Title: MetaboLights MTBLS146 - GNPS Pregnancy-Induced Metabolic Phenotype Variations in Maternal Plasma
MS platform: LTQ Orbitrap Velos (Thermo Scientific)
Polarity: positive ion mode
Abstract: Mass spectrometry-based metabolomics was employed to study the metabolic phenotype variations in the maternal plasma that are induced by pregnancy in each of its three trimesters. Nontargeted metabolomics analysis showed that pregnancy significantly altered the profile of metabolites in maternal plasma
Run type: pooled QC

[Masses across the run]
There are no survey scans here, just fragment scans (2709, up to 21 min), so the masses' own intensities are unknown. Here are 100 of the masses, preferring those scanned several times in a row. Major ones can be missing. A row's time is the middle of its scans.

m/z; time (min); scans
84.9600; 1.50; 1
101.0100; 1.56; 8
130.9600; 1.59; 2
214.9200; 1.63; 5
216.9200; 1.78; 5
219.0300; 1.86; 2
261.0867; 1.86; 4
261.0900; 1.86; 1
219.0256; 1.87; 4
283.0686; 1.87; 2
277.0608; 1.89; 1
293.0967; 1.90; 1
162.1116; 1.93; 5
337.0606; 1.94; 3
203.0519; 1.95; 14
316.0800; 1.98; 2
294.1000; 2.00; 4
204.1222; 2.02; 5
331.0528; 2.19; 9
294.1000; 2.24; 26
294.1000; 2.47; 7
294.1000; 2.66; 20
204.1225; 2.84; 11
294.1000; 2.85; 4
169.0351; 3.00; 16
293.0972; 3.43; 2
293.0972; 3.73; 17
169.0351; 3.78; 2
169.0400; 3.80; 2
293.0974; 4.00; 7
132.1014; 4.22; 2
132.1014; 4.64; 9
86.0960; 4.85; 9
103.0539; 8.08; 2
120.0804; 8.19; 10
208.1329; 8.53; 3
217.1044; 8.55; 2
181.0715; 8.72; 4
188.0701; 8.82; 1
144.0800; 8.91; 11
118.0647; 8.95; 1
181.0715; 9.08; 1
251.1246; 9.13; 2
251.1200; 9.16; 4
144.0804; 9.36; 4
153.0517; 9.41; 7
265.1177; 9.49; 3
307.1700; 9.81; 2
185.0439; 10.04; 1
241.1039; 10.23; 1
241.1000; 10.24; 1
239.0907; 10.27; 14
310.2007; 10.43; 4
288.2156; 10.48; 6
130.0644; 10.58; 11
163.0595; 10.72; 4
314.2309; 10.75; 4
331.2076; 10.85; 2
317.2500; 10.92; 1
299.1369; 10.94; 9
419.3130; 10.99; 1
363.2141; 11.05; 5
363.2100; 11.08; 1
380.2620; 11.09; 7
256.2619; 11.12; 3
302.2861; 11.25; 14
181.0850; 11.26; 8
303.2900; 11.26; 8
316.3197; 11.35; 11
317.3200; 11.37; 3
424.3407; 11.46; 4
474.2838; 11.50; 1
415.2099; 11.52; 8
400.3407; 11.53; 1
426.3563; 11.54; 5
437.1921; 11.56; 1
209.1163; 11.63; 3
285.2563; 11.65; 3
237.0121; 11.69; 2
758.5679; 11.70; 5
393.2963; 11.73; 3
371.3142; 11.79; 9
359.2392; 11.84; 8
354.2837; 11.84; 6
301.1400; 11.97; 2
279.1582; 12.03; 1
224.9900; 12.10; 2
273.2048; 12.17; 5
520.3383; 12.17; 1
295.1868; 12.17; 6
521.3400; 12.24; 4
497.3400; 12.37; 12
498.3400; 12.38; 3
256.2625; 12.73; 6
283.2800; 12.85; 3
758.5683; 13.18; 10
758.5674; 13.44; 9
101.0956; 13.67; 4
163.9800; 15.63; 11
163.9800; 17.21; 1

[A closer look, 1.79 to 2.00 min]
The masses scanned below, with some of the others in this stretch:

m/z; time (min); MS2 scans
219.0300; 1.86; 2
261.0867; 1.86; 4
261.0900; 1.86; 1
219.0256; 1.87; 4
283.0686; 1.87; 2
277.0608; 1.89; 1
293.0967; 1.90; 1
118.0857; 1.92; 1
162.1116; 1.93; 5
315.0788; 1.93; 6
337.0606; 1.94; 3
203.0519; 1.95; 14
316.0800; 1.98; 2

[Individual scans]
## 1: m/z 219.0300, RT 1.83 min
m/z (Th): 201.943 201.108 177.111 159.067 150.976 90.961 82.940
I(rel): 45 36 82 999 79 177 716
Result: Likely inorganic or metal-containing ion. A better scan would help confirm this.

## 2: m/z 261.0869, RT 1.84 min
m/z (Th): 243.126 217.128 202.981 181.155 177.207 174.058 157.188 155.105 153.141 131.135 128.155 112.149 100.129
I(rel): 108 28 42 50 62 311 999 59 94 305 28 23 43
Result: Ion formula C8H18N2NaO4S+; adduct and structure open. A better scan would help confirm this. Much of the strong signal is not assigned to this ion.

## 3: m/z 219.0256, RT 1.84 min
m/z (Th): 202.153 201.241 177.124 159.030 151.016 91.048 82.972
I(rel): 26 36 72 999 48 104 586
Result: Likely inorganic or metal-containing ion. A better scan would help confirm this.

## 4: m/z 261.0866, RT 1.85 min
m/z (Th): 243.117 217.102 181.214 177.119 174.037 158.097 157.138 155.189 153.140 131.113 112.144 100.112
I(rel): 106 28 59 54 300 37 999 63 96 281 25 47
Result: Ion formula C8H18N2NaO4S+; adduct and structure open. A better scan would help confirm this. Much of the strong signal is not assigned to this ion.

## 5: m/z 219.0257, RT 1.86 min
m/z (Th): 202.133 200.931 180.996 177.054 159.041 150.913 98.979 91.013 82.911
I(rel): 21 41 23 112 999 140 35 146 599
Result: Likely inorganic or metal-containing ion. A better scan would help confirm this.

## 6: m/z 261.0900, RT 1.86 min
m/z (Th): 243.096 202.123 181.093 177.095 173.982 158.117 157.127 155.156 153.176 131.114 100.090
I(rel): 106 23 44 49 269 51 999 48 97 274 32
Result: Ion formula probably C8H18N2NaO4S+. A better scan would help confirm this. Much of the strong signal is not assigned to this ion.

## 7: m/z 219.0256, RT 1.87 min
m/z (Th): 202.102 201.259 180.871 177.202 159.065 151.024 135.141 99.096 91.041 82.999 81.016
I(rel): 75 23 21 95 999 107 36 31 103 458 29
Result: Likely inorganic or metal-containing ion. A better scan would help confirm this.

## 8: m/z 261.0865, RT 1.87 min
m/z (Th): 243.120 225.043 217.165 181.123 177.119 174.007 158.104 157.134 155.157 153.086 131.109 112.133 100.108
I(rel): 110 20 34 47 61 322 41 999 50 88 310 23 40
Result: [M+Na]+ of C8H18N2O4S, probably 4-(2-Hydroxyethyl)-1-piperazineethanesulfonic acid, O=S(=O)(O)CCN1CCN(CCO)CC1. Likely class: Diazinanes. A better scan would help confirm this.
Fragment ions:
- 153.086 C4H13N2O4+
- 157.134 C8H17N2O+ (*CCN1CCN(CCO)CC1)
Ranked candidates for C8H18N2O4S [M+Na]+:
- 4-(2-Hydroxyethyl)-1-piperazineethanesulfonic acid, O=S(=O)(O)CCN1CCN(CCO)CC1 (0.87)
- something else (0.13)

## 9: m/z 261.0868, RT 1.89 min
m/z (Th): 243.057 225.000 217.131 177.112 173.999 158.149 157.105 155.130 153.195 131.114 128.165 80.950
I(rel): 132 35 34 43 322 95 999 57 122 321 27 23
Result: Ion formula C8H18N2NaO4S+; adduct and structure open. A better scan would help confirm this. Much of the strong signal is not assigned to this ion.

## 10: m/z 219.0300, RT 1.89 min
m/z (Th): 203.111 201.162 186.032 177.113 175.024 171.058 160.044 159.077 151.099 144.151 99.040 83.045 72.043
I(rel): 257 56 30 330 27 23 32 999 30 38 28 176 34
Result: Likely inorganic or metal-containing ion. A better scan would help confirm this.

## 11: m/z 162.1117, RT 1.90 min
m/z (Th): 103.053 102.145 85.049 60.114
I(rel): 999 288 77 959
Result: Ion formula probably C7H16NO3+. A better scan would help confirm this. Much of the strong signal is not assigned to this ion.

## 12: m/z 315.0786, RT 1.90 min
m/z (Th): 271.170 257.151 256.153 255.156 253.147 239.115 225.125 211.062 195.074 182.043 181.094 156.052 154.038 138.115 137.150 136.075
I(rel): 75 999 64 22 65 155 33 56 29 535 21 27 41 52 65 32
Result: Ion formula C10H16N2NaO8+; adduct and structure open. A better scan would help confirm this. Much of the strong signal is not assigned to this ion.

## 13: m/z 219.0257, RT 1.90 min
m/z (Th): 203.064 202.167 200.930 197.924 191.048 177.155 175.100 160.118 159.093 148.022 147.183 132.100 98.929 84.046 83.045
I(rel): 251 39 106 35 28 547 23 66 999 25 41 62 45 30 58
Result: Likely inorganic or metal-containing ion. A better scan would help confirm this.

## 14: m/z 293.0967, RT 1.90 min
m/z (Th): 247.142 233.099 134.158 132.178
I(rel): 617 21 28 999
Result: Ion formula C10H17N2O8+; adduct and structure open. A better scan would help confirm this. Much of the strong signal is not assigned to this ion.

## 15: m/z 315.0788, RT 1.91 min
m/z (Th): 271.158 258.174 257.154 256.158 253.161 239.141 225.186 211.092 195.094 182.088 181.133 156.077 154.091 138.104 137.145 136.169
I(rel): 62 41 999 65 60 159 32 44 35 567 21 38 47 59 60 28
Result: Ion formula probably C10H16N2NaO8+. A better scan would help confirm this. Much of the strong signal is not assigned to this ion.

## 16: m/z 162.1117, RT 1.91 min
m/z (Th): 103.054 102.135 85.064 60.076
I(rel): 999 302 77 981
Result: Ion formula probably C7H16NO3+. A better scan would help confirm this. Much of the strong signal is not assigned to this ion.

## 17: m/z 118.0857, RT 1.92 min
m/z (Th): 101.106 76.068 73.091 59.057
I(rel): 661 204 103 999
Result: Ion formula probably C5H12NO2+. A better scan would help confirm this. Much of the strong signal is not assigned to this ion.

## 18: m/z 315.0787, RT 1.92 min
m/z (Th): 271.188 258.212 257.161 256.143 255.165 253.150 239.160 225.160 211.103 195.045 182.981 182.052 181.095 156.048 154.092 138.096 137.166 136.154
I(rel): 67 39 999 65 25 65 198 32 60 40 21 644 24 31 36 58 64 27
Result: Ion formula C10H16N2NaO8+; adduct and structure open. A better scan would help confirm this. Much of the strong signal is not assigned to this ion.

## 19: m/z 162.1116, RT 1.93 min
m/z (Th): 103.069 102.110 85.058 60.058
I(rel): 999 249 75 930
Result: Ion formula probably C7H16NO3+. A better scan would help confirm this. Much of the strong signal is not assigned to this ion.

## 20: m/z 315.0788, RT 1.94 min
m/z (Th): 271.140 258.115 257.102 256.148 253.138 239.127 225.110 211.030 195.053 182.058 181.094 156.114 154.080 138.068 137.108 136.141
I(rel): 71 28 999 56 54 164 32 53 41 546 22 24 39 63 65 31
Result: Ion formula probably C10H16N2NaO8+. A better scan would help confirm this. Much of the strong signal is not assigned to this ion.

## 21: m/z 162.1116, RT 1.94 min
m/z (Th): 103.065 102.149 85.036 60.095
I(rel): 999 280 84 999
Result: Ion formula probably C7H16NO3+. A better scan would help confirm this. Much of the strong signal is not assigned to this ion.

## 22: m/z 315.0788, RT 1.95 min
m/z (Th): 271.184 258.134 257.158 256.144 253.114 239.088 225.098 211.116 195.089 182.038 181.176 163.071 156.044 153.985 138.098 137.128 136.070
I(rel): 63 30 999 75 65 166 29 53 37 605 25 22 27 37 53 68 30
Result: Ion formula probably C10H16N2NaO8+. A better scan would help confirm this. Much of the strong signal is not assigned to this ion.

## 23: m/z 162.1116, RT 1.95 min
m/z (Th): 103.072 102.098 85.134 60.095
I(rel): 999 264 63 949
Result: Ion formula probably C7H16NO3+. A better scan would help confirm this. Much of the strong signal is not assigned to this ion.

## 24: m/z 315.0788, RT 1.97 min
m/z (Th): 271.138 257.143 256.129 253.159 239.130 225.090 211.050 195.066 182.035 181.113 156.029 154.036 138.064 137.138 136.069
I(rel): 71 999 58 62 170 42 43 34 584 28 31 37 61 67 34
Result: Ion formula probably C10H16N2NaO8+. A better scan would help confirm this. Much of the strong signal is not assigned to this ion.

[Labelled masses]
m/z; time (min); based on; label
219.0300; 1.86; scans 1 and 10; probably an inorganic or metal-containing ion
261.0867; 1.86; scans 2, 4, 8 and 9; likely 4-(2-Hydroxyethyl)-1-piperazineethanesulfonic acid, C8H18N2O4S [M+Na]+, usually a lab contaminant
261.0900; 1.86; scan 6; tentatively C8H18N2NaO4S+ (the spectrum may be mixed)
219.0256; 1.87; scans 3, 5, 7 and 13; probably an inorganic or metal-containing ion
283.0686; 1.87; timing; probably [M+2Na-H]+ of the molecule that gives 261.0867 (C8H18N2O4S), usually a lab contaminant
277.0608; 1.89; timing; probably [M+K]+ of the molecule that gives 261.0867 (C8H18N2O4S), usually a lab contaminant
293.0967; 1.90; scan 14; probably C10H17N2O8+ (the spectrum may be mixed)
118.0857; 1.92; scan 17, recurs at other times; tentatively C5H12NO2+ (the spectrum may be mixed) (perhaps background, or a peak's tail)
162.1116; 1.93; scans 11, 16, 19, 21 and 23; tentatively C7H16NO3+ (the spectrum may be mixed)
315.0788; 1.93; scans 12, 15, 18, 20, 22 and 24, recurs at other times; probably C10H16N2NaO8+ (the spectrum may be mixed) (perhaps background, or a peak's tail)
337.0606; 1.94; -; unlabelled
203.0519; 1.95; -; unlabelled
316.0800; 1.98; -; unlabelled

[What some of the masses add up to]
- At 1.86 min, 3 masses probably come from one molecule, likely 4-(2-Hydroxyethyl)-1-piperazineethanesulfonic acid (C8H18N2O4S), usually a lab contaminant: 261.0867 [M+Na]+, 277.0608 [M+K]+ and 283.0686 [M+2Na-H]+.